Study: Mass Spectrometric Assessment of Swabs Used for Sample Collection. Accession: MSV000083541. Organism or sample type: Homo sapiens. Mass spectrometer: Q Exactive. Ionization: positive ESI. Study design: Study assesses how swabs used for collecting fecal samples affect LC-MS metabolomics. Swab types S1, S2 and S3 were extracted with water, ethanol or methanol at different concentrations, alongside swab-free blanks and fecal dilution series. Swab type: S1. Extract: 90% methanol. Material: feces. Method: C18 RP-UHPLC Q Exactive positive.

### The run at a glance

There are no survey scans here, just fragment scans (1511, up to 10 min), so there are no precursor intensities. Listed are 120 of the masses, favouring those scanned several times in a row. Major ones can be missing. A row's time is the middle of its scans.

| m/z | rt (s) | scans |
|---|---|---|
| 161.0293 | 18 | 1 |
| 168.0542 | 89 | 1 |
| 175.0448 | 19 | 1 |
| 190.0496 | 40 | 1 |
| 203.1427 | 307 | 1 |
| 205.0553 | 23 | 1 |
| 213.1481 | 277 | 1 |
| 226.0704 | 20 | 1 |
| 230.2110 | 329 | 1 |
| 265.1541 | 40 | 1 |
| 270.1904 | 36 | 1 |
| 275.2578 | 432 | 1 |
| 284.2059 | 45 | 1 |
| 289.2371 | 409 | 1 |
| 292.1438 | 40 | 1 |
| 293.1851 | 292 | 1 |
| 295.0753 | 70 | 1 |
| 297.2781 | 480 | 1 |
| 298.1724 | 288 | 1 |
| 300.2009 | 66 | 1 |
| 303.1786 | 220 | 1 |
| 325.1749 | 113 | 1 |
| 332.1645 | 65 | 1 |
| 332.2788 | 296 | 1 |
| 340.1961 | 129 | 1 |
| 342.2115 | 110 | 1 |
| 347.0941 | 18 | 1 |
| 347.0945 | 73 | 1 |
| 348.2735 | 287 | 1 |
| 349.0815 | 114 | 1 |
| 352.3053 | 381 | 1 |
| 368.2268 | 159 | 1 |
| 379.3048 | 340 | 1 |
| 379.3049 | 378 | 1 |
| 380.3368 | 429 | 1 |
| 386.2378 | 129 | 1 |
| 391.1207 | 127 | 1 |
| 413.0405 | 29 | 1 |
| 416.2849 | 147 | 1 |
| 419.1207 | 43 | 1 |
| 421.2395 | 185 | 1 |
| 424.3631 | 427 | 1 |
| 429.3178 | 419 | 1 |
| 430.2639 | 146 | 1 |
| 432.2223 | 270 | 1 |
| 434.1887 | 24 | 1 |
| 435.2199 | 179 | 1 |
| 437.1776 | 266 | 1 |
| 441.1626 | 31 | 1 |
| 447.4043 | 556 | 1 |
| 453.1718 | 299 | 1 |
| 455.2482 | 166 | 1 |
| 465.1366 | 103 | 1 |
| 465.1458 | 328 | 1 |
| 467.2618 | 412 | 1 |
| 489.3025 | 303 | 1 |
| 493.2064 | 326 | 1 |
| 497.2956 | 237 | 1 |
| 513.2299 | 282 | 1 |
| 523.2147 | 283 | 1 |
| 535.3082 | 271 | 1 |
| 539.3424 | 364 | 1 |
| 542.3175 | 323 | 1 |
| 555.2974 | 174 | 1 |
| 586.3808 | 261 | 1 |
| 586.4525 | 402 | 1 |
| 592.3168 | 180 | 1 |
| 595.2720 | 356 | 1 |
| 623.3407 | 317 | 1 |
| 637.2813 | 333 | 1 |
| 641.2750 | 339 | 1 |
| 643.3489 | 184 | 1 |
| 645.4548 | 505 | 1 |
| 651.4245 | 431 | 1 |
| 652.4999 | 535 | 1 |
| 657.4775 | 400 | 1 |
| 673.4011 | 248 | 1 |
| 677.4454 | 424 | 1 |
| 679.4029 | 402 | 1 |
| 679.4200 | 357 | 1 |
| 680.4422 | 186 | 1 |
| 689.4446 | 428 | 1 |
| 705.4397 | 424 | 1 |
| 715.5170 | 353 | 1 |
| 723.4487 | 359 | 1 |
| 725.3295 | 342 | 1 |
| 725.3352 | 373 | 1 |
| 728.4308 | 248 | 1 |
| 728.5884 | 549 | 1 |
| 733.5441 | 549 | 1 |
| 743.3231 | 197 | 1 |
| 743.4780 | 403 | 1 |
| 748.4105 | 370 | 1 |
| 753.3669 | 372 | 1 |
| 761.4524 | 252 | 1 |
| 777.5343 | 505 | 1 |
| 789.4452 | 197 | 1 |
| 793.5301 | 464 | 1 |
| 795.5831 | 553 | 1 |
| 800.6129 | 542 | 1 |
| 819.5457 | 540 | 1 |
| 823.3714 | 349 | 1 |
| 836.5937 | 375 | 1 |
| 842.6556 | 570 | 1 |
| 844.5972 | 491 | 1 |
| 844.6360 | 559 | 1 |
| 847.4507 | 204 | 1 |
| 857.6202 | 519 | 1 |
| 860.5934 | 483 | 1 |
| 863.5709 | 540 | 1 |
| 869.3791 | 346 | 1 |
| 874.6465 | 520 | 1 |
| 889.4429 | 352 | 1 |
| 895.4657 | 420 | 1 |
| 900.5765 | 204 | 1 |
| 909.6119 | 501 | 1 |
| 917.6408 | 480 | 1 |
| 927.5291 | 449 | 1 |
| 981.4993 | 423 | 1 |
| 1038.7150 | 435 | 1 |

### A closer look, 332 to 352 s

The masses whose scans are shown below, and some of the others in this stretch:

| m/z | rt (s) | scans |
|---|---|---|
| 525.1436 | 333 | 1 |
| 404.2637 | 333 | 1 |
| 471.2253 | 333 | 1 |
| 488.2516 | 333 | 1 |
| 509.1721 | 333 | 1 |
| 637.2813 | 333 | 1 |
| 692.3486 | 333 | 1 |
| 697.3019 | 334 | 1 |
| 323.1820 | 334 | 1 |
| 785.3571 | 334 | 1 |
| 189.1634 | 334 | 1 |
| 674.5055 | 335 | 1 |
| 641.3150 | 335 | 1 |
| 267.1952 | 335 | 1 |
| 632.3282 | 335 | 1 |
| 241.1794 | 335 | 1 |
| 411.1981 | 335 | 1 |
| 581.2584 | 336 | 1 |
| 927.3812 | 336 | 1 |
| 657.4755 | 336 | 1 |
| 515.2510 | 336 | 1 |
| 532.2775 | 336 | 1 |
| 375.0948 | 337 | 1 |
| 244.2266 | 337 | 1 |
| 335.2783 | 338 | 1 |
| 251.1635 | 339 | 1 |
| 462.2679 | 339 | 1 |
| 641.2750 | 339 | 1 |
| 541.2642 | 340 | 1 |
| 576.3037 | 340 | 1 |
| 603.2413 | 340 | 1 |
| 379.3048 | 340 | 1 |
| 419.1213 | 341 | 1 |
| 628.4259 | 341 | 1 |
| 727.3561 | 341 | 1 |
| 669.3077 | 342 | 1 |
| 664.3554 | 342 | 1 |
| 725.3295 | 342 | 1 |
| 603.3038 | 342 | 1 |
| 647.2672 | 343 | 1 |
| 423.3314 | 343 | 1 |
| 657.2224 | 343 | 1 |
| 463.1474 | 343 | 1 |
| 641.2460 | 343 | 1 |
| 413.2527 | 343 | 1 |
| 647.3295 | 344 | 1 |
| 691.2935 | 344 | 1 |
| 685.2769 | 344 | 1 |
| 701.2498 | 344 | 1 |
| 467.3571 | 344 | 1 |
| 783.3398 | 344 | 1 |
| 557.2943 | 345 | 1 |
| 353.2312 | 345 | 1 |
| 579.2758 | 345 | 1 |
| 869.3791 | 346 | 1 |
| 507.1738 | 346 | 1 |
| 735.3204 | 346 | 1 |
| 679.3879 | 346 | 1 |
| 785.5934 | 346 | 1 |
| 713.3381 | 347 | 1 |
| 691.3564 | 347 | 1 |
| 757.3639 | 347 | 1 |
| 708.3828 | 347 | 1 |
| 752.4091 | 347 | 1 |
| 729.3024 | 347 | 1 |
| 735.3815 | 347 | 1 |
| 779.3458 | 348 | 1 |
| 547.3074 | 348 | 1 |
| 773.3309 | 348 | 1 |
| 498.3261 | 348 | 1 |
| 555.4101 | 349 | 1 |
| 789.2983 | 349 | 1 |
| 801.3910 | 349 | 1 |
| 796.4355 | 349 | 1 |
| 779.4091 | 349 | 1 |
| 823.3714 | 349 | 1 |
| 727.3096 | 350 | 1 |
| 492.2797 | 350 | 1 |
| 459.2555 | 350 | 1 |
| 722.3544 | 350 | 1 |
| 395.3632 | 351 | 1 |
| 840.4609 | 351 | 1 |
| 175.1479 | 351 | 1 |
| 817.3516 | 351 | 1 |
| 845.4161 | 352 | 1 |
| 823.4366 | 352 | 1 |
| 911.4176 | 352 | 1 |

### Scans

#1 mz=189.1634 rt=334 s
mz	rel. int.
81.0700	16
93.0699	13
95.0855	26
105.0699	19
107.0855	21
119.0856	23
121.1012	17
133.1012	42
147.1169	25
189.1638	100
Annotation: Composition C14H21+; not identified further. Estimated probability 1.00.
Peak formulas, by exact mass:
- 189.1638: C14H21+ precursor
- 147.1169: C11H15+ (C3H6 lost)
- 121.1012: C9H13+ (C5H8 lost)
- 119.0856: C9H11+ (C5H10 lost)
- 107.0855: C8H11+ (C6H10 lost)
- 105.0699: C8H9+ (C6H12 lost)
- 95.0855: C7H11+ (C7H10 lost)
- 93.0699: C7H9+ (C7H12 lost)
- 81.0700: C6H9+ (C8H12 lost)

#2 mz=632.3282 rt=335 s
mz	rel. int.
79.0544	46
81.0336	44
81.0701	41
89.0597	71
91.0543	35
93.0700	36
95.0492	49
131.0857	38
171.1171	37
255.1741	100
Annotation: Likely formula C30H46O13 ([M+NH4]+, ion C30H50NO13+). Estimated probability 0.94.
Peak formulas, by exact mass:
- 255.1741: C18H23O+
- 171.1171: C13H15+
- 95.0492: C6H7O+
- 93.0700: C7H9+
- 91.0543: C7H7+
- 89.0597: C4H9O2+
- 81.0701: C6H9+
- 81.0336: C5H5O+
- 79.0544: C6H7+

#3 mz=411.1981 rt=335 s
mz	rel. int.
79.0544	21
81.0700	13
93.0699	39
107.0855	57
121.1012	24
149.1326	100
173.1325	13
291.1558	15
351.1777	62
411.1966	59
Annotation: Likely formula C19H32O8 ([M+Na]+, ion C19H32NaO8+). Estimated probability 0.96. Class: Carboxylic acids and derivatives.
Peak formulas, by exact mass:
- 411.1966: C19H32NaO8+ precursor
- 351.1777: C17H28NaO6+ (C2H4O2 lost)
- 291.1558: C15H24NaO4+ (C4H8O4 lost)
- 173.1325: C13H17+
- 149.1326: C11H17+
- 121.1012: C9H13+
- 107.0855: C8H11+
- 93.0699: C7H9+
- 81.0700: C6H9+
- 79.0544: C6H7+

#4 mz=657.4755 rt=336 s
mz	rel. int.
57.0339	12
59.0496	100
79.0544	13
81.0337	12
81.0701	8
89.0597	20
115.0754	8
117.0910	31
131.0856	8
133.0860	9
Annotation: Tentatively PPG (11), CC(O)COC(C)COC(C)COC(C)COC(C)COC(C)COC(C)COC(C)COC(C)COC(C)COC(C)CO (C33H68O12, [M+H]+). Estimated probability 0.65.
Peak formulas, by exact mass:
- 117.0910: C6H13O2+
- 115.0754: C6H11O2+
- 89.0597: C4H9O2+
- 81.0701: C6H9+
- 81.0337: C5H5O+
- 79.0544: C6H7+
- 59.0496: C3H7O+
- 57.0339: C3H5O+
Ranked candidates for C33H68O12 [M+H]+:
- PPG (11), CC(O)COC(C)COC(C)COC(C)COC(C)COC(C)COC(C)COC(C)COC(C)COC(C)COC(C)CO (0.65)
- not listed (0.35)

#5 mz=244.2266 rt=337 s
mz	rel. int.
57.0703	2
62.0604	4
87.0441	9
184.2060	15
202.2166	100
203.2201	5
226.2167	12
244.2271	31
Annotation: Likely formula C14H29NO2 ([M+H]+, ion C14H30NO2+). Estimated probability 0.99. Class: Carboxylic acids and derivatives.
Peak formulas, by exact mass:
- 244.2271: C14H30NO2+ precursor
- 226.2167: C14H28NO+ (H2O lost)
- 202.2166: C12H28NO+ (C2H2O lost)
- 184.2060: C12H26N+ (C2H4O2 lost)
- 87.0441: C4H7O2+ (C10H23N lost)
Ranked candidates for C14H29NO2 [M+H]+:
- CCCCCCCCCCN(CCO)C(C)=O (in silico) (0.21)
- not listed (0.79)

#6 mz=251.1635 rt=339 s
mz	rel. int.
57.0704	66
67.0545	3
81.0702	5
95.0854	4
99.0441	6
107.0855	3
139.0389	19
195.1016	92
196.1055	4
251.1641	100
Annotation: [M+H]+, C15H22O3, CC(C)(C)c1cc(C(=O)O)cc(C(C)(C)C)c1O, 3,5-Di-Tert-Butyl-4-Hydroxybenzoic Acid [level 2]. Class: Benzene and substituted derivatives.
Peak formulas, by exact mass:
- 251.1641: C15H23O3+ precursor
- 195.1016: C11H15O3+ from *c1cc(C(=O)O)cc(C(C)(C)C)c1O
- 139.0389: C7H7O3+ (C8H16 lost)
- 57.0704: C4H9+ from *C(C)(C)C

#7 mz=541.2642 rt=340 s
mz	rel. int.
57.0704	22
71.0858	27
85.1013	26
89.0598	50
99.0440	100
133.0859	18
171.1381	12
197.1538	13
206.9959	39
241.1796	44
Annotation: Low-mass fragments fit 171.1381 C10H19O2+, 99.0440 C5H7O2+, 89.0598 C4H9O2+, 85.1013 C6H13+, 71.0858 C5H11+, 57.0704 C4H9+. Commonly read as 89.0598 (polyethylene glycol unit), though other structures fit.

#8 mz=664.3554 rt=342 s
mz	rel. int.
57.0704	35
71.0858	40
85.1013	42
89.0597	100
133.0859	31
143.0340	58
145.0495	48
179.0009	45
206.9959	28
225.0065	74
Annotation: Likely formula C28H54O14S ([M+NH4]+, ion C28H58NO14S+). Estimated probability 0.92. Class: Fatty Acyls.
Peak formulas, by exact mass:
- 225.0065: C6H9O7S+
- 206.9959: C6H7O6S+
- 179.0009: C5H7O5S+
- 145.0495: C6H9O4+
- 143.0340: C6H7O4+
- 89.0597: C4H9O2+
- 85.1013: C6H13+
- 71.0858: C5H11+
- 57.0704: C4H9+
Ranked candidates for C28H54O14S [M+NH4]+:
- CCCCCCCCCCOCCOCCOCCOCCOCCOCCOCCOC(=O)CC(C(=O)O)S(=O)(=O)O (in silico) (0.05)
- CCCCCCCCCCOCCOCCOCCOCCOCCOCCOCCOC(=O)C(CC(=O)O)S(=O)(=O)O (in silico) (0.05)
- not listed (0.90)

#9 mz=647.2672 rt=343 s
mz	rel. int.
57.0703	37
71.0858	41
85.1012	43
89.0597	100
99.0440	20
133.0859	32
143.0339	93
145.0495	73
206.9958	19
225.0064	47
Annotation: Low-mass fragments fit 145.0495 C6H9O4+, 143.0339 C6H7O4+, 99.0440 C5H7O2+, 89.0597 C4H9O2+, 85.1012 C6H13+, 71.0858 C5H11+, 57.0703 C4H9+. Commonly read as 89.0597 (polyethylene glycol unit), though other structures fit.

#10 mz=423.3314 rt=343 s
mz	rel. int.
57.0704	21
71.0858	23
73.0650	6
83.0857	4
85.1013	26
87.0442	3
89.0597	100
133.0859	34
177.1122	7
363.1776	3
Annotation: Tentatively CCCCCCCCCCOCCOCCOCCOCCOCCOCCO or a related isomer (C22H46O7, [M+H]+). Estimated probability 0.60. Class: Organooxygen compounds.
Peak formulas, by exact mass:
- 89.0597: C4H9O2+
- 85.1013: C6H13+
- 73.0650: C4H9O+
- 71.0858: C5H11+
- 57.0704: C4H9+

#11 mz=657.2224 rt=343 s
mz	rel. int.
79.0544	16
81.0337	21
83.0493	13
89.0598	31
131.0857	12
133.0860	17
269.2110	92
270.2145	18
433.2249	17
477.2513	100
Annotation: Low-mass fragments fit 89.0598 C4H9O2+, 83.0493 C5H7O+, 81.0337 C5H5O+, 79.0544 C6H7+. Commonly read as 89.0598 (polyethylene glycol unit), though other structures fit.

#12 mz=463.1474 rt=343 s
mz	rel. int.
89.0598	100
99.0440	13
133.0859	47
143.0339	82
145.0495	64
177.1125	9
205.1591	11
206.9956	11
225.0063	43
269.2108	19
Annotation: Tentatively O=C(O)CC(C(=O)OCCOCCOCCOCCOCCOCCO)S(=O)(=O)O or a related isomer (C16H30O13S, [M+H]+). Estimated probability 0.52.
Peak formulas, by exact mass:
- 225.0063: C6H9O7S+
- 206.9956: C6H7O6S+
- 205.1591: C14H21O+
- 145.0495: C6H9O4+
- 143.0339: C6H7O4+
- 99.0440: C5H7O2+
- 89.0598: C4H9O2+
Ranked candidates for C16H30O13S [M+H]+:
- O=C(O)CC(C(=O)OCCOCCOCCOCCOCCOCCO)S(=O)(=O)O (0.45)
- O=C(CC(C(=O)O)S(=O)(=O)O)OCCOCCOCCOCCOCCOCCO (in silico) (0.03)
- not listed (0.52)

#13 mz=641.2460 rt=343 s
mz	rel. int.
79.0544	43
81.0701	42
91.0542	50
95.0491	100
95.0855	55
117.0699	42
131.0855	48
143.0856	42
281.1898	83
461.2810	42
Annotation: Low-mass fragments fit 143.0856 C11H11+, 117.0699 C9H9+, 95.0855 C7H11+, 95.0491 C6H7O+, 91.0542 C7H7+, 81.0701 C6H9+, 79.0544 C6H7+. Commonly read as 91.0542 (benzyl or tropylium), though other structures fit.

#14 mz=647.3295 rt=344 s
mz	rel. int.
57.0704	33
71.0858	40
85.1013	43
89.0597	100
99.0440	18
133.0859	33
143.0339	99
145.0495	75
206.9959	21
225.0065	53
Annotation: Elutes with scan 8, and together they fit one molecule, C28H54O14S, as [M+NH4]+ there and [M+H]+ here. So this ion is probably C28H55O14S+.
Peak formulas, by exact mass:
- 225.0065: C6H9O7S+
- 206.9959: C6H7O6S+
- 145.0495: C6H9O4+
- 143.0339: C6H7O4+
- 99.0440: C5H7O2+
- 89.0597: C4H9O2+
- 85.1013: C6H13+
- 71.0858: C5H11+
- 57.0704: C4H9+

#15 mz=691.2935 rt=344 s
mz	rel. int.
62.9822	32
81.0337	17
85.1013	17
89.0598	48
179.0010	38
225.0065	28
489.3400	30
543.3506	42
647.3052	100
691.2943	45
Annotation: Elutes with scan 8, and the two masses fit one molecule, C28H54O14S, as [M+NH4]+ there and [M+2Na-H]+ here. Without that clue: Neutral losses: CO2 to 647.3052. Low-mass fragments fit 89.0598 C4H9O2+, 85.1013 C6H13+, 81.0337 C5H5O+. Commonly read as 89.0598 (polyethylene glycol unit), though other structures fit.

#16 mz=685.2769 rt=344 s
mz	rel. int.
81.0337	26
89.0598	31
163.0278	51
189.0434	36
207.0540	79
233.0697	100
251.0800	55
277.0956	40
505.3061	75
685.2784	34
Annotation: Low-mass fragments fit 89.0598 C4H9O2+, 81.0337 C5H5O+. Commonly read as 89.0598 (polyethylene glycol unit), though other structures fit.

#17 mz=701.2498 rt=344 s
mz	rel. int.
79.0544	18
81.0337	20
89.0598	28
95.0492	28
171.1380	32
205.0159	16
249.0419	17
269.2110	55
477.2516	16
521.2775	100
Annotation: Low-mass fragments fit 171.1380 C10H19O2+, 95.0492 C6H7O+, 89.0598 C4H9O2+, 81.0337 C5H5O+, 79.0544 C6H7+. Commonly read as 89.0598 (polyethylene glycol unit), though other structures fit.

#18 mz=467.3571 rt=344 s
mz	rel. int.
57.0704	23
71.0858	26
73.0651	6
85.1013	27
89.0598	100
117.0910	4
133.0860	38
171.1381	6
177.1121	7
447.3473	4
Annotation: Tentatively CCCCCCCCCCOCCOCCOCCOCCOCCOCCOCCO or a related isomer (C24H50O8, [M+H]+). Estimated probability 0.55. Class: Organooxygen compounds.
Peak formulas, by exact mass:
- 171.1381: C10H19O2+
- 117.0910: C6H13O2+
- 89.0598: C4H9O2+
- 85.1013: C6H13+
- 73.0651: C4H9O+
- 71.0858: C5H11+
- 57.0704: C4H9+

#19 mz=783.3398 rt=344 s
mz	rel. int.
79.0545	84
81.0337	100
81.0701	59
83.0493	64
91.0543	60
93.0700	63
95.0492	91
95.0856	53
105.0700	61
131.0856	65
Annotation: Low-mass fragments fit 105.0700 C8H9+, 95.0856 C7H11+, 95.0492 C6H7O+, 93.0700 C7H9+, 91.0543 C7H7+, 83.0493 C5H7O+, 81.0701 C6H9+, 81.0337 C5H5O+, 79.0545 C6H7+. Commonly read as 91.0543 (benzyl or tropylium), though other structures fit.

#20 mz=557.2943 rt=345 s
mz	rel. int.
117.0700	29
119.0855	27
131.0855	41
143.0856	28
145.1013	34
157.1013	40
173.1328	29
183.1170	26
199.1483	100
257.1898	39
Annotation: Likely formula C28H44O11 ([M+H]+, ion C28H45O11+). Estimated probability 0.97.
Peak formulas, by exact mass:
- 257.1898: C18H25O+
- 199.1483: C15H19+
- 183.1170: C14H15+
- 173.1328: C13H17+
- 157.1013: C12H13+
- 145.1013: C11H13+
- 143.0856: C11H11+
- 119.0855: C9H11+
- 117.0700: C9H9+

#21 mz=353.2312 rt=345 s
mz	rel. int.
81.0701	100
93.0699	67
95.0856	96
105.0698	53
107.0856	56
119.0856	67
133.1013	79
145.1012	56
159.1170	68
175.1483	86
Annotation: Likely formula C20H32O5 ([M+H]+, ion C20H33O5+). Estimated probability 0.92.
Peak formulas, by exact mass:
- 175.1483: C13H19+ (C7H14O5 lost)
- 159.1170: C12H15+ (C8H18O5 lost)
- 145.1012: C11H13+
- 119.0856: C9H11+
- 107.0856: C8H11+
- 105.0698: C8H9+
- 95.0856: C7H11+
- 93.0699: C7H9+
- 81.0701: C6H9+

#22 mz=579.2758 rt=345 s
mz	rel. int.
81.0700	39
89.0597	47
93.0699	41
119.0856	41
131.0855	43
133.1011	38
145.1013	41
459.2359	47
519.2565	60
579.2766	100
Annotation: Comes out with scan 20, and the two masses fit one molecule, C28H44O11, as [M+H]+ there and [M+Na]+ here. The ion is then C28H44NaO11+.
Peak formulas, by exact mass:
- 579.2766: C28H44NaO11+ precursor
- 519.2565: C26H40NaO9+ (C2H4O2 lost)
- 459.2359: C24H36NaO7+ (C4H8O4 lost)
- 145.1013: C11H13+
- 119.0856: C9H11+
- 93.0699: C7H9+
- 89.0597: C4H9O2+
- 81.0700: C6H9+

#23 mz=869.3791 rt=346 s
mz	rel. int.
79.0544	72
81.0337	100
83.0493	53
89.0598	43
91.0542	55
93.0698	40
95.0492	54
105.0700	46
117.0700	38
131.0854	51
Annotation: Best ion formula, uncertain: C40H62NaO19+. The call may need more than this one scan. Estimated probability 0.53.
Peak formulas, by exact mass:
- 117.0700: C9H9+
- 105.0700: C8H9+
- 95.0492: C6H7O+
- 93.0698: C7H9+
- 91.0542: C7H7+
- 89.0598: C4H9O2+
- 83.0493: C5H7O+
- 81.0337: C5H5O+
- 79.0544: C6H7+

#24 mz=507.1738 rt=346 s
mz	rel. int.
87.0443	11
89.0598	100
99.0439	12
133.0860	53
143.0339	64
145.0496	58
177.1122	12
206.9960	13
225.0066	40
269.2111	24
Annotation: Best ion formula, uncertain: C18H35O14S+. Estimated probability 0.71.
Peak formulas, by exact mass:
- 269.2111: C16H29O3+
- 225.0066: C6H9O7S+
- 206.9960: C6H7O6S+
- 145.0496: C6H9O4+
- 143.0339: C6H7O4+
- 99.0439: C5H7O2+
- 89.0598: C4H9O2+
- 87.0443: C4H7O2+
Ranked candidates for C18H34O14S [M+H]+:
- O=C(O)CC(C(=O)OCCOCCOCCOCCOCCOCCOCCO)S(=O)(=O)O (in silico) (0.09)
- O=C(CC(C(=O)O)S(=O)(=O)O)OCCOCCOCCOCCOCCOCCOCCO (in silico) (0.05)
- not listed (0.86)

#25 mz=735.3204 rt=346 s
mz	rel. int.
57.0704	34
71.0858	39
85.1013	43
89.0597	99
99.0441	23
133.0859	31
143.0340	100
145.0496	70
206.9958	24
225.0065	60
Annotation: Low-mass fragments fit 145.0496 C6H9O4+, 143.0340 C6H7O4+, 99.0441 C5H7O2+, 89.0597 C4H9O2+, 85.1013 C6H13+, 71.0858 C5H11+, 57.0704 C4H9+. Commonly read as 89.0597 (polyethylene glycol unit), though other structures fit.

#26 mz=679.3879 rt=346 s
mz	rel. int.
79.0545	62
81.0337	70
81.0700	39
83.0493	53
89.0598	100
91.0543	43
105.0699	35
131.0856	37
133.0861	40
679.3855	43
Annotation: Candidate ion formulas, none certain: C33H59O14+ 0.56. If right, neutral C33H58O14, [M+H]+. If C33H59O14+: assigned ions: 105.0699 C8H9+, 91.0543 C7H7+, 89.0598 C4H9O2+, 83.0493 C5H7O+, 81.0700 C6H9+, 81.0337 C5H5O+, 79.0545 C6H7+.

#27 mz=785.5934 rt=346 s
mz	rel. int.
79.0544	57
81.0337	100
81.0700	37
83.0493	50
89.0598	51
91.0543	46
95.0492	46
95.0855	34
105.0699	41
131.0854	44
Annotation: Composition C48H81O8+; not identified further. This scan alone may not settle the call. Estimated probability 0.91.
Peak formulas, by exact mass:
- 105.0699: C8H9+
- 95.0855: C7H11+
- 95.0492: C6H7O+
- 91.0543: C7H7+
- 83.0493: C5H7O+
- 81.0700: C6H9+
- 81.0337: C5H5O+
- 79.0544: C6H7+

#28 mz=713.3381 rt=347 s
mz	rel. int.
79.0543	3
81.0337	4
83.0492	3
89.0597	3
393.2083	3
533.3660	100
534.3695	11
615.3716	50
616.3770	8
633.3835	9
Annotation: Candidate ion formulas, none certain: C36H57O10S2+ 0.53. If right, neutral C36H56O10S2, [M+H]+. If C36H57O10S2+: fragment formulas: 633.3835 C36H57O7S+, 615.3716 C36H55O6S+, 533.3660 C32H53O4S+, 81.0337 C5H5O+.

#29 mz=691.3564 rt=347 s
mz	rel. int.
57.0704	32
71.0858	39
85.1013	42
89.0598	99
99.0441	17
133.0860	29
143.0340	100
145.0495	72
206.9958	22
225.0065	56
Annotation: Low-mass fragments fit 145.0495 C6H9O4+, 143.0340 C6H7O4+, 99.0441 C5H7O2+, 89.0598 C4H9O2+, 85.1013 C6H13+, 71.0858 C5H11+, 57.0704 C4H9+. Commonly read as 89.0598 (polyethylene glycol unit), though other structures fit.

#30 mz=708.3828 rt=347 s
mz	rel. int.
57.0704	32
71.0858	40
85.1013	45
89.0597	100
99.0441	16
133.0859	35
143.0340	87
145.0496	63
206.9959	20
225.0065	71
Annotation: Low-mass fragments fit 145.0496 C6H9O4+, 143.0340 C6H7O4+, 99.0441 C5H7O2+, 89.0597 C4H9O2+, 85.1013 C6H13+, 71.0858 C5H11+, 57.0704 C4H9+. Commonly read as 89.0597 (polyethylene glycol unit), though other structures fit.

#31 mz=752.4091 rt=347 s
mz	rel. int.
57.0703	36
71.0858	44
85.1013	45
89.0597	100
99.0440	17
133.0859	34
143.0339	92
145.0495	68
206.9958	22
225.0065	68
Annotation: Low-mass fragments fit 145.0495 C6H9O4+, 143.0339 C6H7O4+, 99.0440 C5H7O2+, 89.0597 C4H9O2+, 85.1013 C6H13+, 71.0858 C5H11+, 57.0703 C4H9+. Commonly read as 89.0597 (polyethylene glycol unit), though other structures fit.

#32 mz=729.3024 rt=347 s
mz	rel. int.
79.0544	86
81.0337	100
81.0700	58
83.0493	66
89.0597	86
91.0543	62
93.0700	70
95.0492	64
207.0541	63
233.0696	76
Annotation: Low-mass fragments fit 95.0492 C6H7O+, 93.0700 C7H9+, 91.0543 C7H7+, 89.0597 C4H9O2+, 83.0493 C5H7O+, 81.0700 C6H9+, 81.0337 C5H5O+, 79.0544 C6H7+. Commonly read as 91.0543 (benzyl or tropylium), 89.0597 (polyethylene glycol unit), though other structures fit.

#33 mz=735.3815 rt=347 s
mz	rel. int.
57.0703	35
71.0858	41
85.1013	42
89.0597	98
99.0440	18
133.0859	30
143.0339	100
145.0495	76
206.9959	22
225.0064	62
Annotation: Low-mass fragments fit 145.0495 C6H9O4+, 143.0339 C6H7O4+, 99.0440 C5H7O2+, 89.0597 C4H9O2+, 85.1013 C6H13+, 71.0858 C5H11+, 57.0703 C4H9+. Commonly read as 89.0597 (polyethylene glycol unit), though other structures fit.

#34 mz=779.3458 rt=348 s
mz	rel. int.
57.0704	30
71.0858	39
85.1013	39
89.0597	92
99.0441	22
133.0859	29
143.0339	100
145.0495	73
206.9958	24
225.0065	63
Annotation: Low-mass fragments fit 145.0495 C6H9O4+, 143.0339 C6H7O4+, 99.0441 C5H7O2+, 89.0597 C4H9O2+, 85.1013 C6H13+, 71.0858 C5H11+, 57.0704 C4H9+. Commonly read as 89.0597 (polyethylene glycol unit), though other structures fit.

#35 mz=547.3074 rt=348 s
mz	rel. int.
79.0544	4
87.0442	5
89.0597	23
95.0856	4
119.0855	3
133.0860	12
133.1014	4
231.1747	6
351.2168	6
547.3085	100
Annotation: Low-mass fragments fit 119.0855 C9H11+, 95.0856 C7H11+, 89.0597 C4H9O2+, 87.0442 C4H7O2+, 79.0544 C6H7+. Commonly read as 89.0597 (polyethylene glycol unit), though other structures fit.

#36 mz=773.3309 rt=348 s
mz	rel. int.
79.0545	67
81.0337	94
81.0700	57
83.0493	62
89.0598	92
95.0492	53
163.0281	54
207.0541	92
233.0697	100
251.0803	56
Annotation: Low-mass fragments fit 95.0492 C6H7O+, 89.0598 C4H9O2+, 83.0493 C5H7O+, 81.0700 C6H9+, 81.0337 C5H5O+, 79.0545 C6H7+. Commonly read as 89.0598 (polyethylene glycol unit), though other structures fit.

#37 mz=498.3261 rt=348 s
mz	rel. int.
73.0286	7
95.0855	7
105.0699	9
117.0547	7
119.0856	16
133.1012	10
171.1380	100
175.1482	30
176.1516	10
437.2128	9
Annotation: Likely formula C23H44O10 ([M+NH4]+, ion C23H48NO10+). Estimated probability 0.98. Class: Carboxylic acids and derivatives.
Peak formulas, by exact mass:
- 175.1482: C13H19+
- 171.1380: C10H19O2+
- 119.0856: C9H11+
- 117.0547: C5H9O3+
- 105.0699: C8H9+
- 95.0855: C7H11+
- 73.0286: C3H5O2+
Ranked candidates for C23H44O10 [M+NH4]+:
- CCCCCCCC(=O)OCCOCCOCCOCCOCCOCCOCC(=O)OC (0.18)
- CCCCCCCC(=O)OCCOCCOCCOCCOCCOCCOCCC(=O)O (0.11)
- CCCCC(CC)C(=O)OCCOCCOCCOCCOCCOCCOCCC(=O)O (0.10)
- not listed (0.61)

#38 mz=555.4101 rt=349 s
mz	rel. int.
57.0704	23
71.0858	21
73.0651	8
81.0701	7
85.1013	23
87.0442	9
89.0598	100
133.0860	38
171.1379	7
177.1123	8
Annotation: Likely formula C28H58O10 ([M+H]+, ion C28H59O10+). Estimated probability 0.95. Class: Organooxygen compounds.
Peak formulas, by exact mass:
- 171.1379: C10H19O2+
- 89.0598: C4H9O2+
- 87.0442: C4H7O2+
- 85.1013: C6H13+
- 81.0701: C6H9+
- 73.0651: C4H9O+
- 71.0858: C5H11+
- 57.0704: C4H9+
Ranked candidates for C28H58O10 [M+H]+:
- CCCCCCCCCCOCCOCCOCCOCCOCCOCCOCCOCCOCCO (0.52)
- CC(C)CCCCCCCOCCOCCOCCOCCOCCOCCOCCOCCOCCO (0.06)
- not listed (0.42)

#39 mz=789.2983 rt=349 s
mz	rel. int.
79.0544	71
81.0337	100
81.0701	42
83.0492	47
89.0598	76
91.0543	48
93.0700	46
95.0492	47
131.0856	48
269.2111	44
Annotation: Low-mass fragments fit 95.0492 C6H7O+, 93.0700 C7H9+, 91.0543 C7H7+, 89.0598 C4H9O2+, 83.0492 C5H7O+, 81.0701 C6H9+, 81.0337 C5H5O+, 79.0544 C6H7+. Commonly read as 91.0543 (benzyl or tropylium), 89.0598 (polyethylene glycol unit), though other structures fit.

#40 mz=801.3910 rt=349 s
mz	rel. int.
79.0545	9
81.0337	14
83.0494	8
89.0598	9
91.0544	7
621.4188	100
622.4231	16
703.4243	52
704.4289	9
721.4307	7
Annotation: Low-mass fragments fit 91.0544 C7H7+, 89.0598 C4H9O2+, 83.0494 C5H7O+, 81.0337 C5H5O+, 79.0545 C6H7+.

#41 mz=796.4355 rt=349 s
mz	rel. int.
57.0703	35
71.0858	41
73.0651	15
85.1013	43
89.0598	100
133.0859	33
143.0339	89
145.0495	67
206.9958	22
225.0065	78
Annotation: Low-mass fragments fit 145.0495 C6H9O4+, 143.0339 C6H7O4+, 89.0598 C4H9O2+, 85.1013 C6H13+, 73.0651 C4H9O+, 71.0858 C5H11+, 57.0703 C4H9+. Commonly read as 89.0598 (polyethylene glycol unit), though other structures fit.

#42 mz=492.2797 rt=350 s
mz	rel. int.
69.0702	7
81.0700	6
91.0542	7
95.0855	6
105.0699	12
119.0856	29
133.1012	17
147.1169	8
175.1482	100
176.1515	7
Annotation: Likely formula C23H38O10 ([M+NH4]+, ion C23H42NO10+). Estimated probability 0.95. Class: Carboxylic acids and derivatives.
Peak formulas, by exact mass:
- 175.1482: C13H19+
- 147.1169: C11H15+
- 119.0856: C9H11+
- 105.0699: C8H9+
- 95.0855: C7H11+
- 91.0542: C7H7+
- 81.0700: C6H9+
- 69.0702: C5H9+

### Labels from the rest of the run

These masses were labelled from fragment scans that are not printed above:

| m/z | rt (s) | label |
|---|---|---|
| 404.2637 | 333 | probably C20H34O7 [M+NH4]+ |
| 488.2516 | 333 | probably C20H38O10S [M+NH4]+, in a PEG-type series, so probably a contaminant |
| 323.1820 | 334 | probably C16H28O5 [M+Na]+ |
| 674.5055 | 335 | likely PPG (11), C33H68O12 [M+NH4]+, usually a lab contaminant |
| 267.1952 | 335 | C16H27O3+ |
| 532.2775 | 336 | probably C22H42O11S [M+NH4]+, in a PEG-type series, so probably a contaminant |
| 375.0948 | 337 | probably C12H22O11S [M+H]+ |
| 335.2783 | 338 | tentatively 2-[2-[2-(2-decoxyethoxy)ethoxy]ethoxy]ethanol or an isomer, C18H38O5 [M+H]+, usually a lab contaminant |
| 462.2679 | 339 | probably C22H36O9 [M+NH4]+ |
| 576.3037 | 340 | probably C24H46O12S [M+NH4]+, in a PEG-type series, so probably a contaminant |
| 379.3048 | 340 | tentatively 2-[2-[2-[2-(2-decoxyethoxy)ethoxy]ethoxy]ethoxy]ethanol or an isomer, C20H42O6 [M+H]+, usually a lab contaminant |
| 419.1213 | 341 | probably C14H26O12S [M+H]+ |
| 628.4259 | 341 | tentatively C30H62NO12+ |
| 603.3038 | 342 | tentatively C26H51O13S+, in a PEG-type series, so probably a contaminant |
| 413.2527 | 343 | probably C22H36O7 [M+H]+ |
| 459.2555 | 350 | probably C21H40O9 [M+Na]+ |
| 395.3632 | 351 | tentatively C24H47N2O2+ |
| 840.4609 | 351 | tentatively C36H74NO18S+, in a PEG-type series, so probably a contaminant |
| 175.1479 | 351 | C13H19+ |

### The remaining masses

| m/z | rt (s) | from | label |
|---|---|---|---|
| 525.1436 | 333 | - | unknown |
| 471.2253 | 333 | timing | probably [M+H]+ of the molecule that gives 488.2516 (C20H38O10S), in a PEG-type series, so probably a contaminant |
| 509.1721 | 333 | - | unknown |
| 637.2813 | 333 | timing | probably [M+Na]+ of the molecule that gives 632.3282 (C30H46O13) |
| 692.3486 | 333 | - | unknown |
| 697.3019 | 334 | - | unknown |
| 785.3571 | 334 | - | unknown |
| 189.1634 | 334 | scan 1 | C14H21+ |
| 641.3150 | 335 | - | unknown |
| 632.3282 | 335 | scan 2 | probably C30H46O13 [M+NH4]+ |
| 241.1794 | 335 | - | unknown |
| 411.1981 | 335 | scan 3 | probably C19H32O8 [M+Na]+ |
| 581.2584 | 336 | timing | probably [M+Na]+ of the molecule that gives 576.3037 (C24H46O12S), in a PEG-type series, so probably a contaminant |
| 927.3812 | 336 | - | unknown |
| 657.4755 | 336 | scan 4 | tentatively PPG (11), C33H68O12 [M+H]+, usually a lab contaminant |
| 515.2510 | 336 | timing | probably [M+H]+ of the molecule that gives 532.2775 (C22H42O11S), in a PEG-type series, so probably a contaminant |
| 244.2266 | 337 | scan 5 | probably C14H29NO2 [M+H]+ |
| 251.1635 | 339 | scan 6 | putatively 3,5-Di-Tert-Butyl-4-Hydroxybenzoic Acid, C15H22O3 [M+H]+, usually a lab contaminant |
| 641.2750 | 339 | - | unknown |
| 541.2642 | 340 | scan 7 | unknown |
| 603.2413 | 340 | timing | probably [M+2Na-H]+ of the molecule that gives 576.3037 (C24H46O12S), in a PEG-type series, so probably a contaminant |
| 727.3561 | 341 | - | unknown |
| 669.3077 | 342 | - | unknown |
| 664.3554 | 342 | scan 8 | probably C28H54O14S [M+NH4]+, in a PEG-type series, so probably a contaminant |
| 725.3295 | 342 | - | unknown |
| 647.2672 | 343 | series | likely an ethoxylated polymer, in a series with steps of C2H4O |
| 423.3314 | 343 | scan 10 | tentatively CCCCCCCCCCOCCOCCOCCOCCOCCOCCO or an isomer, C22H46O7 [M+H]+, usually a lab contaminant |
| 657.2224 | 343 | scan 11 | unknown |
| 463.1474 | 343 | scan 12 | tentatively O=C(O)CC(C(=O)OCCOCCOCCOCCOCCOCCO)S(=O)(=O)O or an isomer, C16H30O13S [M+H]+, usually a lab contaminant |
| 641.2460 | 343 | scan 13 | unknown |
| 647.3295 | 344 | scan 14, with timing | probably [M+H]+ of the molecule that gives 664.3554 (C28H54O14S), in a PEG-type series, so probably a contaminant |
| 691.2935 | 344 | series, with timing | probably [M+2Na-H]+ of the molecule that gives 664.3554 (C28H54O14S), in a PEG-type series, so probably a contaminant |
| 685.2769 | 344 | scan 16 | unknown |
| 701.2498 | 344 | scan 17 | unknown |
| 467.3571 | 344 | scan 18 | tentatively CCCCCCCCCCOCCOCCOCCOCCOCCOCCOCCO or an isomer, C24H50O8 [M+H]+, usually a lab contaminant |
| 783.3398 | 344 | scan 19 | unknown |
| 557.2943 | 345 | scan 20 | probably C28H44O11 [M+H]+ |
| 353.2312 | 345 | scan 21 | probably C20H32O5 [M+H]+ |
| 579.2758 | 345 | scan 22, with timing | probably [M+Na]+ of the molecule that gives 557.2943 (C28H44O11) |
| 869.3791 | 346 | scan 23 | tentatively C40H62NaO19+ |
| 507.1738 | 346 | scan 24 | tentatively C18H35O14S+ |
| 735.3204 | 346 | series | likely an ethoxylated polymer, in a series with steps of C2H4O |
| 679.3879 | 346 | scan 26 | unknown |
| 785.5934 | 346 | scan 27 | probably C48H81O8+ |
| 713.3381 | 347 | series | likely an ethoxylated polymer, in a series with steps of C2H4O |
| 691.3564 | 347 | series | likely an ethoxylated polymer, in a series with steps of C2H4O |
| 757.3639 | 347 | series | likely an ethoxylated polymer, in a series with steps of C2H4O |
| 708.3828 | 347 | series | likely an ethoxylated polymer, in a series with steps of C2H4O |
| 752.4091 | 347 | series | likely an ethoxylated polymer, in a series with steps of C2H4O |
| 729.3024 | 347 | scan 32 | unknown |
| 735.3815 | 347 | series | likely an ethoxylated polymer, in a series with steps of C2H4O |
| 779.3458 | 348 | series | likely an ethoxylated polymer, in a series with steps of C2H4O |
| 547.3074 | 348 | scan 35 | unknown |
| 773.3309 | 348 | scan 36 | unknown |
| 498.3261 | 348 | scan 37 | probably C23H44O10 [M+NH4]+ |
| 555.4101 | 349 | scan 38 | probably C28H58O10 [M+H]+ |
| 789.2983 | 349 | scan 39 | unknown |
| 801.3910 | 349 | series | likely an ethoxylated polymer, in a series with steps of C2H4O |
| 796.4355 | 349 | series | likely an ethoxylated polymer, in a series with steps of C2H4O |
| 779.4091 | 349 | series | likely an ethoxylated polymer, in a series with steps of C2H4O |
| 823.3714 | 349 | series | likely an ethoxylated polymer, in a series with steps of C2H4O |
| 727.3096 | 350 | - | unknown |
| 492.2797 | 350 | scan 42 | probably C23H38O10 [M+NH4]+ |
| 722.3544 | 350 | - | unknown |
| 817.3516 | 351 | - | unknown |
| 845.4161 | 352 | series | likely an ethoxylated polymer, in a series with steps of C2H4O |
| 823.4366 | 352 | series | likely an ethoxylated polymer, in a series with steps of C2H4O |
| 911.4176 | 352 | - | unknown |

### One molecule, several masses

- At 333 s, 2 masses probably come from one molecule, C20H38O10S, in a PEG-type series, so probably a contaminant: 488.2516 [M+NH4]+ and 471.2253 [M+H]+.
- At 335 s, 2 masses probably come from one molecule, C30H46O13: 632.3282 [M+NH4]+ and 637.2813 [M+Na]+.
- At 336 s, 2 masses probably come from one molecule, C22H42O11S, in a PEG-type series, so probably a contaminant: 532.2775 [M+NH4]+ and 515.2510 [M+H]+.
- At 340 s, 3 masses probably come from one molecule, C24H46O12S, in a PEG-type series, so probably a contaminant: 576.3037 [M+NH4]+, 581.2584 [M+Na]+ and 603.2413 [M+2Na-H]+.
- At 342 s, 3 masses probably come from one molecule, C28H54O14S, in a PEG-type series, so probably a contaminant: 664.3554 [M+NH4]+, 647.3295 [M+H]+ and 691.2935 [M+2Na-H]+.
- At 345 s, 2 masses probably come from one molecule, C28H44O11: 557.2943 [M+H]+ and 579.2758 [M+Na]+.